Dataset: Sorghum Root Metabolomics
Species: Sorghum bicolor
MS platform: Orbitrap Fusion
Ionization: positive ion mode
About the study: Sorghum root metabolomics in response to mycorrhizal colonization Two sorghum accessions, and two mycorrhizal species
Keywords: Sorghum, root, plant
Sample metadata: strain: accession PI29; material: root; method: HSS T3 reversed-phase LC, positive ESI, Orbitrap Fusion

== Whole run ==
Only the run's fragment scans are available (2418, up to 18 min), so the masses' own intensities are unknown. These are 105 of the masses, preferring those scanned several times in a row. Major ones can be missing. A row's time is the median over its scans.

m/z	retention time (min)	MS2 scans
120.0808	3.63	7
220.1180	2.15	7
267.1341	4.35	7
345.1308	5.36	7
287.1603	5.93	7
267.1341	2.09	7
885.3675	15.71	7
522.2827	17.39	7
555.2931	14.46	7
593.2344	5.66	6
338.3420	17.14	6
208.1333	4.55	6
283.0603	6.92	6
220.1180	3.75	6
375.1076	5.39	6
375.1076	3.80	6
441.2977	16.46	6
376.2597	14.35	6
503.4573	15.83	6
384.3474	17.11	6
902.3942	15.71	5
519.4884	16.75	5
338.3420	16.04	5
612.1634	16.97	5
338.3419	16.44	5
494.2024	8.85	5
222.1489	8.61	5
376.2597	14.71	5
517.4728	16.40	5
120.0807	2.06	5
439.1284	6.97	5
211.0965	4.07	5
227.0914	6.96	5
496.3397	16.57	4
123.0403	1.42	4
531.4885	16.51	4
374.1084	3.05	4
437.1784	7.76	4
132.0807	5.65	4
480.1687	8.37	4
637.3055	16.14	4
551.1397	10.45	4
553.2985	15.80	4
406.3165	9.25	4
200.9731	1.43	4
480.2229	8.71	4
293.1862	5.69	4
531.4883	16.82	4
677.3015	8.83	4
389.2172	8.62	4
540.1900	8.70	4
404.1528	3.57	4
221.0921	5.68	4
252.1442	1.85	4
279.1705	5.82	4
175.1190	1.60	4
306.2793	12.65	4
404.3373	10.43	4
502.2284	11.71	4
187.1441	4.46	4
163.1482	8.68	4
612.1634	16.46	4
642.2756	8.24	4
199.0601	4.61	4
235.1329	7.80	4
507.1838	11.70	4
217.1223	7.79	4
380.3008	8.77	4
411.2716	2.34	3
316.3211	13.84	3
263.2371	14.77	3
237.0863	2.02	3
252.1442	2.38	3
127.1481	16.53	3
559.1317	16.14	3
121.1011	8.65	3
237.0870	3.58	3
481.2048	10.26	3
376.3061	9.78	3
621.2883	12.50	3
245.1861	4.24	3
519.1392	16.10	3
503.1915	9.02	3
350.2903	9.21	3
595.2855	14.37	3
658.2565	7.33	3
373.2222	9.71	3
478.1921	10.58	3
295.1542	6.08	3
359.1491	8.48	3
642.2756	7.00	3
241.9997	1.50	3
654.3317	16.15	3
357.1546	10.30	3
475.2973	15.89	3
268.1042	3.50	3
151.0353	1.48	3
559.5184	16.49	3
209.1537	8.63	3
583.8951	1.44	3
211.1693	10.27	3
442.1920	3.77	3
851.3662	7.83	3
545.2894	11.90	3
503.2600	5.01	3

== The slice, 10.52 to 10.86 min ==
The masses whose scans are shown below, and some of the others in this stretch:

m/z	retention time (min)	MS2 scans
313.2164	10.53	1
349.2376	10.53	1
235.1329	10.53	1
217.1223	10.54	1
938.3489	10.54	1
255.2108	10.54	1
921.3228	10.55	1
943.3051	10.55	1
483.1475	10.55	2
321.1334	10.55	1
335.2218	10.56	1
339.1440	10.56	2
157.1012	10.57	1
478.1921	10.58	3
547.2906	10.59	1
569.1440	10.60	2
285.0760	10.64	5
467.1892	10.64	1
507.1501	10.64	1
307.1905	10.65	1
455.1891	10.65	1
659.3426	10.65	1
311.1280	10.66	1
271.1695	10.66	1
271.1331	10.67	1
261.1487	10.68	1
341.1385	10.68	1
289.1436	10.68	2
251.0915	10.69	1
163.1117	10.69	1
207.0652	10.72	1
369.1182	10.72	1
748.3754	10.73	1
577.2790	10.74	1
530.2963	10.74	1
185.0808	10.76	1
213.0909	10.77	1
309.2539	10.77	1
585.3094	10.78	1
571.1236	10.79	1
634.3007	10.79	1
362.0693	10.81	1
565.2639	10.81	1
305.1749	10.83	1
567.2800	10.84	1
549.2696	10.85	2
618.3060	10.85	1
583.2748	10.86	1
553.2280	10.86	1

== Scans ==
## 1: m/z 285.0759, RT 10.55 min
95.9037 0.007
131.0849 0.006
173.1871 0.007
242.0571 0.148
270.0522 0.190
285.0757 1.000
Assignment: Ion C16H13O5+, likely [M+H]+ of C16H12O5; structure open.
Assigned peaks: 242.0571 C14H10O4+•; 270.0522 C15H10O5+•; 285.0757 C16H13O5+ precursor
Possible structures (probability): 2-(3-hydroxy-4-methoxyphenyl)chromenylium-5,7-diol, COc1ccc(-c2ccc3c(O)cc(O)cc3[o+]2)cc1O as [M]+: 14%; Obtusifolin, COc1c(O)c(C)cc2c1C(=O)c1c(O)cccc1C2=O as [M+H]+: 8%; not listed: 78%

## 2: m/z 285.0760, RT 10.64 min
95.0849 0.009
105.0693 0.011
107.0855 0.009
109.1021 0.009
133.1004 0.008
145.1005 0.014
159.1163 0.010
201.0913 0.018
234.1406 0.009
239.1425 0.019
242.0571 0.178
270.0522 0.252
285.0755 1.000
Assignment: Tentatively Acacetin, COc1ccc(-c2cc(=O)c3c(O)cc(O)cc3o2)cc1 or a related isomer (C16H12O5, [M+H]+).
Assigned peaks: 105.0693 C8H9+; 242.0571 C14H10O4+•; 270.0522 C15H10O5+•; 285.0755 C16H13O5+ precursor
Possible structures for C16H12O5 [M+H]+ (probability): Acacetin, COc1ccc(-c2cc(=O)c3c(O)cc(O)cc3o2)cc1: 20%; Genkwanin, COc1cc(O)c2c(=O)cc(-c3ccc(O)cc3)oc2c1: 8%; not listed: 72%

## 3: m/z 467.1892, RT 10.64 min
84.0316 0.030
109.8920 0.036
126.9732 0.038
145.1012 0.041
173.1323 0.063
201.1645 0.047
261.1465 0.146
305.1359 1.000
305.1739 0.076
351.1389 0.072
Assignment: Ion C21H32NaO10+, likely [M+Na]+ of C21H32O10; structure open.

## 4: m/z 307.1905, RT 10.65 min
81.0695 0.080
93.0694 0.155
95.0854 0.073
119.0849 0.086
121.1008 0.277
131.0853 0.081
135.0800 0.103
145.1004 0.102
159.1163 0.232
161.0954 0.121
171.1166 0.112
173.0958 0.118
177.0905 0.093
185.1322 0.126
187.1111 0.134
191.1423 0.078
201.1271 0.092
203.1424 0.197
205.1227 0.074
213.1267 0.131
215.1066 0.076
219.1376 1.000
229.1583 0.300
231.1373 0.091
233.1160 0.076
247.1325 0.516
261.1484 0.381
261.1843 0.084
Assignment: Ion formula C18H27O4+; adduct and structure open.
Assigned peaks: 81.0695 C6H9+; 93.0694 C7H9+; 95.0854 C7H11+; 119.0849 C9H11+; 121.1008 C9H13+; 131.0853 C10H11+; 135.0800 C9H11O+; 145.1004 C11H13+; 159.1163 C12H15+; 161.0954 C11H13O+; 171.1166 C13H15+; 173.0958 C12H13O+; 177.0905 C11H13O2+; 185.1322 C14H17+; 187.1111 C13H15O+; 191.1423 C13H19O+; 201.1271 C14H17O+; 203.1424 C14H19O+; 213.1267 C15H17O+; 219.1376 C14H19O2+; 229.1583 C16H21O+; 231.1373 C15H19O2+; 233.1160 C14H17O3+; 247.1325 C15H19O3+; 261.1484 C16H21O3+; 261.1843 C17H25O2+

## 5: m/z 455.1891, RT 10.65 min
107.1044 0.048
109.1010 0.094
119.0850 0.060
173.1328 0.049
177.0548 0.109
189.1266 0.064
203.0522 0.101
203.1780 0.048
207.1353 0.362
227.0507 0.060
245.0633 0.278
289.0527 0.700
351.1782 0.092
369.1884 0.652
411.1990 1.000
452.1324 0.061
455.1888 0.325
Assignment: Ion C20H32NaO10+, likely [M+Na]+ of C20H32O10; structure open.
Assigned peaks: 109.1010 C8H13+; 119.0850 C9H11+; 173.1328 C13H17+; 177.0548 C10H9O3+; 189.1266 C13H17O+; 203.0522 C6H12NaO6+; 203.1780 C15H23+; 207.1353 C11H20NaO2+; 289.0527 C9H14NaO9+; 351.1782 C19H27O6+; 369.1884 C19H29O7+; 455.1888 C20H32NaO10+ precursor

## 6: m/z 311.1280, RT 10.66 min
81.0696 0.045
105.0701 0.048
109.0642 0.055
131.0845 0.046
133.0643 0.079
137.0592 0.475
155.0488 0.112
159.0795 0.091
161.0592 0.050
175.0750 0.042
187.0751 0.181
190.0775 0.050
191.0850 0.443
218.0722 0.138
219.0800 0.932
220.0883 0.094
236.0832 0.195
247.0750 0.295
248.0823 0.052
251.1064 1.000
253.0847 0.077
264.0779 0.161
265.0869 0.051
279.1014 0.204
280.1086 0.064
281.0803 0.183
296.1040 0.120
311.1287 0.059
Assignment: Ion formula C19H19O4+; adduct and structure open.
Assigned peaks: 81.0696 C6H9+; 105.0701 C8H9+; 109.0642 C7H9O+; 131.0845 C10H11+; 133.0643 C9H9O+; 137.0592 C8H9O2+; 155.0488 C11H7O+; 159.0795 C11H11O+; 161.0592 C10H9O2+; 175.0750 C11H11O2+; 187.0751 C12H11O2+; 191.0850 C15H11+; 218.0722 C16H10O+•; 219.0800 C16H11O+; 236.0832 C16H12O2+•; 247.0750 C17H11O2+; 251.1064 C17H15O2+; 253.0847 C16H13O3+; 264.0779 C17H12O3+•; 279.1014 C18H15O3+; 281.0803 C17H13O4+; 296.1040 C18H16O4+•; 311.1287 C19H19O4+ precursor

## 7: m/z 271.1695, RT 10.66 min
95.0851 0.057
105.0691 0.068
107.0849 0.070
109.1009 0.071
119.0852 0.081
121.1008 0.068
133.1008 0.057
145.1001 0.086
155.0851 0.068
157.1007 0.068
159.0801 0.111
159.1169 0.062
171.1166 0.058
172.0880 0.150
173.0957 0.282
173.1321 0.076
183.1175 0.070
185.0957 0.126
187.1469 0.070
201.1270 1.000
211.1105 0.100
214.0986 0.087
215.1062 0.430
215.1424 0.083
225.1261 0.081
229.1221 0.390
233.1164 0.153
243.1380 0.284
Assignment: Ion formula C18H23O2+; adduct and structure open.
Assigned peaks: 95.0851 C7H11+; 105.0691 C8H9+; 107.0849 C8H11+; 109.1009 C8H13+; 119.0852 C9H11+; 121.1008 C9H13+; 133.1008 C10H13+; 145.1001 C11H13+; 155.0851 C12H11+; 157.1007 C12H13+; 159.0801 C11H11O+; 159.1169 C12H15+; 171.1166 C13H15+; 172.0880 C12H12O+•; 173.0957 C12H13O+; 173.1321 C13H17+; 185.0957 C13H13O+; 187.1469 C14H19+; 201.1270 C14H17O+; 211.1105 C15H15O+; 215.1062 C14H15O2+; 215.1424 C15H19O+; 225.1261 C16H17O+; 229.1221 C15H17O2+; 243.1380 C16H19O2+

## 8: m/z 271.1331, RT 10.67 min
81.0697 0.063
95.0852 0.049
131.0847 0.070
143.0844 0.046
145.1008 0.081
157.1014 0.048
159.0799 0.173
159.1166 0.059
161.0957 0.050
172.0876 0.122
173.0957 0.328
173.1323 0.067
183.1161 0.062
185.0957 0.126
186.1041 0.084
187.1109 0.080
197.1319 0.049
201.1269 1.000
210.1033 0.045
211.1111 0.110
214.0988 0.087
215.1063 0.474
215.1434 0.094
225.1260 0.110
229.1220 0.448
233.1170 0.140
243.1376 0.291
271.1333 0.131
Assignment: Ion formula C17H19O3+; adduct and structure open.
Assigned peaks: 81.0697 C6H9+; 95.0852 C7H11+; 131.0847 C10H11+; 143.0844 C11H11+; 145.1008 C11H13+; 157.1014 C12H13+; 159.0799 C11H11O+; 159.1166 C12H15+; 161.0957 C11H13O+; 172.0876 C12H12O+•; 173.0957 C12H13O+; 173.1323 C13H17+; 183.1161 C14H15+; 185.0957 C13H13O+; 187.1109 C13H15O+; 197.1319 C15H17+; 201.1269 C14H17O+; 211.1111 C15H15O+; 215.1063 C14H15O2+; 225.1260 C16H17O+; 229.1220 C15H17O2+; 233.1170 C14H17O3+; 243.1376 C16H19O2+; 271.1333 C17H19O3+ precursor

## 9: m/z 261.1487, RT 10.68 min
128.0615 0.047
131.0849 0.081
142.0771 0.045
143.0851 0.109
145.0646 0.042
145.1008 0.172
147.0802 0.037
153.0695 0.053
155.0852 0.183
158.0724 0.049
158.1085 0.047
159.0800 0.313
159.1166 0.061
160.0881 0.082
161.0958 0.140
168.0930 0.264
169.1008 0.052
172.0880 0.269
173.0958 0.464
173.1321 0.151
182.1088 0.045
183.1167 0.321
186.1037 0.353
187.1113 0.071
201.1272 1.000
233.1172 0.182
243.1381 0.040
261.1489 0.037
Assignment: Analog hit: 3-(2,2-dimethyl(2H-3,4,5,6-tetrahydropyran-4-yl))-3-(4-methylphenyl)propanoic acid | Cc1ccc(C(CC(=O)O)C2CCOC(C)(C)C2)cc1 | [M+H-H2O]+ | delta +1.9793 | +O -CH2. That gives C16H21O3+. The scaffold is a hypothesis.
Assigned peaks: 131.0849 C10H11+; 143.0851 C11H11+; 145.0646 C10H9O+; 145.1008 C11H13+; 147.0802 C10H11O+; 155.0852 C12H11+; 159.0800 C11H11O+; 159.1166 C12H15+; 161.0958 C11H13O+; 169.1008 C13H13+; 172.0880 C12H12O+•; 173.0958 C12H13O+; 173.1321 C13H17+; 183.1167 C14H15+; 186.1037 C13H14O+•; 187.1113 C13H15O+; 201.1272 C14H17O+; 261.1489 C16H21O3+ precursor

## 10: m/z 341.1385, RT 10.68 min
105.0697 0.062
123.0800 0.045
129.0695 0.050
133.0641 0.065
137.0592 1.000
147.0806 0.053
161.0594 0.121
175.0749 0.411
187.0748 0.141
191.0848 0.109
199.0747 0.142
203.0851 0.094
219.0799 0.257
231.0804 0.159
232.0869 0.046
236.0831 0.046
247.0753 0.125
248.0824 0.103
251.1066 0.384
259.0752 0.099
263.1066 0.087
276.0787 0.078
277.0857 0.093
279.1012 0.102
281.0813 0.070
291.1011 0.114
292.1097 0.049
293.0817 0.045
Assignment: Ion formula C20H21O5+; adduct and structure open.
Assigned peaks: 105.0697 C8H9+; 123.0800 C8H11O+; 129.0695 C10H9+; 133.0641 C9H9O+; 137.0592 C8H9O2+; 147.0806 C10H11O+; 161.0594 C10H9O2+; 175.0749 C11H11O2+; 187.0748 C12H11O2+; 191.0848 C15H11+; 199.0747 C13H11O2+; 203.0851 C16H11+; 219.0799 C16H11O+; 231.0804 C17H11O+; 247.0753 C17H11O2+; 248.0824 C17H12O2+•; 251.1066 C17H15O2+; 259.0752 C18H11O2+; 263.1066 C18H15O2+; 277.0857 C18H13O3+; 279.1012 C18H15O3+; 291.1011 C19H15O3+
Possible structures for C20H22O6 [M+H-H2O]+ (probability): Dehydrodiconiferyl alcohol, COc1cc(C2Oc3c(OC)cc(C=CCO)cc3C2CO)ccc1O: 10%; COc1cc(C2Oc3cc(C=CCO)cc(OC)c3C2CO)ccc1O: 3%; not listed: 87%

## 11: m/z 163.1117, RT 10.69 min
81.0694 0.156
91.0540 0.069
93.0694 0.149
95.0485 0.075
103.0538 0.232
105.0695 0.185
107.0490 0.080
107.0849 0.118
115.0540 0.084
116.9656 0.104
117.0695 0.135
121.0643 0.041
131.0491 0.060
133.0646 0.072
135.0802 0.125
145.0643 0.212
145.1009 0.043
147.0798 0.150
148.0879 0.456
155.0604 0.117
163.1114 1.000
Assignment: Ion formula C11H15O+; adduct and structure open.
Assigned peaks: 81.0694 C6H9+; 91.0540 C7H7+; 93.0694 C7H9+; 95.0485 C6H7O+; 103.0538 C8H7+; 105.0695 C8H9+; 107.0490 C7H7O+; 107.0849 C8H11+; 115.0540 C9H7+; 117.0695 C9H9+; 121.0643 C8H9O+; 133.0646 C9H9O+; 135.0802 C9H11O+; 145.1009 C11H13+; 147.0798 C10H11O+; 148.0879 C10H12O+•; 163.1114 C11H15O+ precursor

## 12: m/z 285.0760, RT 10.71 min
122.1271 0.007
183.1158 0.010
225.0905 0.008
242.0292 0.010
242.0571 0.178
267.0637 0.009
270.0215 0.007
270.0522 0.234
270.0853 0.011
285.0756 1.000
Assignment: Tentatively Acacetin, COc1ccc(-c2cc(=O)c3c(O)cc(O)cc3o2)cc1 or a related isomer (C16H12O5, [M+H]+).
Assigned peaks: 242.0571 C14H10O4+•; 270.0522 C15H10O5+•; 285.0756 C16H13O5+ precursor
Possible structures for C16H12O5 [M+H]+ (probability): Acacetin, COc1ccc(-c2cc(=O)c3c(O)cc(O)cc3o2)cc1: 21%; Genkwanin, COc1cc(O)c2c(=O)cc(-c3ccc(O)cc3)oc2c1: 8%; not listed: 71%

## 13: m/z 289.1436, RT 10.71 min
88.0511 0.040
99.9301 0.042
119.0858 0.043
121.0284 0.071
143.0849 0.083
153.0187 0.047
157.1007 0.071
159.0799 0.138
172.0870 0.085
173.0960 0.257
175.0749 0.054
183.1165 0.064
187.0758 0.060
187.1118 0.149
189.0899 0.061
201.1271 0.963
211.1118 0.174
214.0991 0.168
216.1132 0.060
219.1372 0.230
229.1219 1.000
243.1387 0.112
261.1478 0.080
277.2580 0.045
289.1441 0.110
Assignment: Ion formula C17H21O4+; adduct and structure open.
Assigned peaks: 119.0858 C9H11+; 121.0284 C7H5O2+; 143.0849 C11H11+; 153.0187 C7H5O4+; 157.1007 C12H13+; 159.0799 C11H11O+; 173.0960 C12H13O+; 175.0749 C11H11O2+; 183.1165 C14H15+; 187.1118 C13H15O+; 189.0899 C12H13O2+; 201.1271 C14H17O+; 211.1118 C15H15O+; 219.1372 C14H19O2+; 229.1219 C15H17O2+; 261.1478 C16H21O3+; 289.1441 C17H21O4+ precursor

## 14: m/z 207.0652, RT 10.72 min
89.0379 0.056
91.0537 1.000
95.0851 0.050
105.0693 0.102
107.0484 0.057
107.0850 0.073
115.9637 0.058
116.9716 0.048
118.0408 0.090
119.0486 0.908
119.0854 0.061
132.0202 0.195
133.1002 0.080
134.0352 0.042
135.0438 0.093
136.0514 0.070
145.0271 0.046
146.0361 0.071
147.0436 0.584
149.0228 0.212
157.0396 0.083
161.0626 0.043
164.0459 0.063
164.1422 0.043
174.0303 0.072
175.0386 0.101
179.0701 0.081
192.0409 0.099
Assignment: Ion formula C11H11O4+; adduct and structure open. Likely class: Cinnamic acids and derivatives.
Assigned peaks: 89.0379 C7H5+; 91.0537 C7H7+; 105.0693 C8H9+; 107.0484 C7H7O+; 107.0850 C8H11+; 119.0486 C8H7O+; 119.0854 C9H11+; 135.0438 C8H7O2+; 145.0271 C9H5O2+; 147.0436 C9H7O2+; 149.0228 C8H5O3+; 175.0386 C10H7O3+; 179.0701 C10H11O3+

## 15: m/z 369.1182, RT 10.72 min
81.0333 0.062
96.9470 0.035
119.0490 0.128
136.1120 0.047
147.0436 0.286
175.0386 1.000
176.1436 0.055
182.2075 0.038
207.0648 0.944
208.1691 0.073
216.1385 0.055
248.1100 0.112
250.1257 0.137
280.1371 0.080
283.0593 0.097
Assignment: Ion formula C17H21O9+; adduct and structure open. Likely class: Cinnamic acids and derivatives.
Assigned peaks: 81.0333 C5H5O+; 119.0490 C8H7O+; 147.0436 C9H7O2+; 175.0386 C10H7O3+; 207.0648 C11H11O4+; 283.0593 C16H11O5+

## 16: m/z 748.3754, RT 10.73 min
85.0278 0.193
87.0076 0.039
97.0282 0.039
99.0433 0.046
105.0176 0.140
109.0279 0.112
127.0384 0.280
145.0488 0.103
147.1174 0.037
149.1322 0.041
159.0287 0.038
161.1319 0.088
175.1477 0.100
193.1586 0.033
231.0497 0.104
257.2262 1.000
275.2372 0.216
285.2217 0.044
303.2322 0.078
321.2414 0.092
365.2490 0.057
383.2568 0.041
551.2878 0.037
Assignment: Ion C35H58NO16+, likely [M+NH4]+ of C35H54O16; structure open.
Assigned peaks: 85.0278 C4H5O2+; 99.0433 C5H7O2+; 105.0176 C3H5O4+; 109.0279 C6H5O2+; 127.0384 C6H7O3+; 145.0488 C6H9O4+; 149.1322 C11H17+; 161.1319 C12H17+; 175.1477 C13H19+; 231.0497 C9H11O7+; 257.2262 C19H29+; 321.2414 C20H33O3+; 383.2568 C25H35O3+

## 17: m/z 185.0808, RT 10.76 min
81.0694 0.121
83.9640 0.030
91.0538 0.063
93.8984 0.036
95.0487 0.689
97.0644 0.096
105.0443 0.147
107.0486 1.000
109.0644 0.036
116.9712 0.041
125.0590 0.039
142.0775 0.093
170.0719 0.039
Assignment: Ion C9H13O4+, likely [M+H]+ of C9H12O4; structure open.
Assigned peaks: 81.0694 C6H9+; 91.0538 C7H7+; 95.0487 C6H7O+; 97.0644 C6H9O+; 107.0486 C7H7O+
Possible structures for C9H12O4 [M+H]+ (probability): 2-(hydroxymethyl)-3,5-dimethoxyphenol, COc1cc(O)c(CO)c(OC)c1: 5%; Luteoxepinone, COC1=CC(=O)OCC(C)=C1CO: 4%; Genipic acid, O=C(O)CC1CCC2=C1C(O)OC2: 3%; not listed: 88%

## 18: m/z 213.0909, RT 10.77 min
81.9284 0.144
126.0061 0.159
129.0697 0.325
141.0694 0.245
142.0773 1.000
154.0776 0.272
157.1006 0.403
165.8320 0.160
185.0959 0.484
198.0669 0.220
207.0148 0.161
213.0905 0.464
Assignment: Ion formula C14H13O2+; adduct and structure open.
Assigned peaks: 129.0697 C10H9+; 141.0694 C11H9+; 142.0773 C11H10+•; 154.0776 C12H10+•; 157.1006 C12H13+; 185.0959 C13H13O+; 198.0669 C13H10O2+•; 213.0905 C14H13O2+ precursor

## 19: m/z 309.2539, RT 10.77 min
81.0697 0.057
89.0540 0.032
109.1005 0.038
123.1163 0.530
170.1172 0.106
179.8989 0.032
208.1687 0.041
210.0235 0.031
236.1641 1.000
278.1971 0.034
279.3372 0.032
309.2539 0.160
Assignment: Ion C18H33N2O2+, likely [M+H]+ of C18H32N2O2; structure open.
Assigned peaks: 81.0697 C6H9+; 123.1163 C9H15+; 170.1172 C9H16NO2+; 208.1687 C13H22NO+; 236.1641 C14H22NO2+; 309.2539 C18H33N2O2+ precursor

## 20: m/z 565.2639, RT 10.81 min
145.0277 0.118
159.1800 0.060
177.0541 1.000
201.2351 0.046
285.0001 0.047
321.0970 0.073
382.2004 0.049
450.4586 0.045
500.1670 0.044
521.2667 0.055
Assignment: Ion formula C29H41O11+; adduct and structure open.
Assigned peaks: 145.0277 C9H5O2+; 177.0541 C10H9O3+

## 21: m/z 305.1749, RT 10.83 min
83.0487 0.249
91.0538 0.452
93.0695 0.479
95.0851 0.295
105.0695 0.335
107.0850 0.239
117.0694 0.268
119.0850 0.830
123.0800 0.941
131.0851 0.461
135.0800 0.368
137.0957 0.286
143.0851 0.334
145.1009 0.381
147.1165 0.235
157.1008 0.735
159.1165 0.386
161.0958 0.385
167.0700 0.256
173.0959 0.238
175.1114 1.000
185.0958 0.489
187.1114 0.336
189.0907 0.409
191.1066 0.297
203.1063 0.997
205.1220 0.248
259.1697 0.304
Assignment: Ion formula C18H25O4+; adduct and structure open.
Assigned peaks: 83.0487 C5H7O+; 91.0538 C7H7+; 93.0695 C7H9+; 95.0851 C7H11+; 105.0695 C8H9+; 107.0850 C8H11+; 117.0694 C9H9+; 119.0850 C9H11+; 123.0800 C8H11O+; 131.0851 C10H11+; 135.0800 C9H11O+; 137.0957 C9H13O+; 143.0851 C11H11+; 145.1009 C11H13+; 147.1165 C11H15+; 157.1008 C12H13+; 159.1165 C12H15+; 161.0958 C11H13O+; 167.0700 C9H11O3+; 173.0959 C12H13O+; 175.1114 C12H15O+; 185.0958 C13H13O+; 187.1114 C13H15O+; 189.0907 C12H13O2+; 191.1066 C12H15O2+; 203.1063 C13H15O2+; 205.1220 C13H17O2+

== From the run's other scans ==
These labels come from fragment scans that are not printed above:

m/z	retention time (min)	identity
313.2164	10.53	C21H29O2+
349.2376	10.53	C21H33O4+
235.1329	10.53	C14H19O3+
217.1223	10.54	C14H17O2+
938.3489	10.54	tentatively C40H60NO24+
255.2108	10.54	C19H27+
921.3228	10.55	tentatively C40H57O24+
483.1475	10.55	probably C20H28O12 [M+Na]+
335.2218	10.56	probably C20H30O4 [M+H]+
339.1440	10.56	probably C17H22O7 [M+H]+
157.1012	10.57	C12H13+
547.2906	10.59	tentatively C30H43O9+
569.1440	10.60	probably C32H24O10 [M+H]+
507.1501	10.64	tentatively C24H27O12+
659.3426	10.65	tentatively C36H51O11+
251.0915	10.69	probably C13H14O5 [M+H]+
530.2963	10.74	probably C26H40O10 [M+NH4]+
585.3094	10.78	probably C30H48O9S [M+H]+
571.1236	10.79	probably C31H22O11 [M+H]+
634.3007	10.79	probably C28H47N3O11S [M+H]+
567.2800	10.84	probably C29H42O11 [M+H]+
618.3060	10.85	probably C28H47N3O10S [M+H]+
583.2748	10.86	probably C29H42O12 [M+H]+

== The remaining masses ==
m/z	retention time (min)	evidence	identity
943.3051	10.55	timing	probably [2M+Na]+ of the molecule that gives 483.1475 (C20H28O12)
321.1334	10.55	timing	probably [M+H-H2O]+ of the molecule that gives 339.1440 (C17H22O7)
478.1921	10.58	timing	probably [M+NH4]+ of the molecule that gives 483.1475 (C20H28O12)
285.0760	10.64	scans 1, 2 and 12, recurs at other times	tentatively Acacetin or an isomer, C16H12O5 [M+H]+ (perhaps background, or a peak's tail)
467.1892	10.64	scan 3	probably C21H32O10 [M+Na]+
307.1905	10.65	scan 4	C18H27O4+
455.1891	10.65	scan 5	probably C20H32O10 [M+Na]+
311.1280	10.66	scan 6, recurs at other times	C19H19O4+ (perhaps background, or a peak's tail)
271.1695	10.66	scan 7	C18H23O2+
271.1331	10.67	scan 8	C17H19O3+
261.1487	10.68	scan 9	C16H21O3+
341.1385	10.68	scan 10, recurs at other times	C20H21O5+ (perhaps background, or a peak's tail)
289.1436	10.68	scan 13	C17H21O4+
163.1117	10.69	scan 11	C11H15O+
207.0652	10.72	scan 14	C11H11O4+
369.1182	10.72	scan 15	C17H21O9+
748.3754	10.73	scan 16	probably C35H54O16 [M+NH4]+
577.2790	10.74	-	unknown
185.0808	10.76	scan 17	probably C9H12O4 [M+H]+
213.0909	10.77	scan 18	C14H13O2+
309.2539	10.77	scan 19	probably C18H32N2O2 [M+H]+
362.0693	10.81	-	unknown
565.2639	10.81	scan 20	C29H41O11+
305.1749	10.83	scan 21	C18H25O4+
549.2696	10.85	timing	probably [M+H-H2O]+ of the molecule that gives 567.2800 (C29H42O11)
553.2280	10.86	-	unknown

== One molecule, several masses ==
- At 10.55 min, 3 masses probably come from one molecule, C20H28O12: 483.1475 [M+Na]+, 478.1921 [M+NH4]+ and 943.3051 [2M+Na]+.
- At 10.56 min, 2 masses probably come from one molecule, C17H22O7: 339.1440 [M+H]+ and 321.1334 [M+H-H2O]+.
- At 10.84 min, 2 masses probably come from one molecule, C29H42O11: 567.2800 [M+H]+ and 549.2696 [M+H-H2O]+.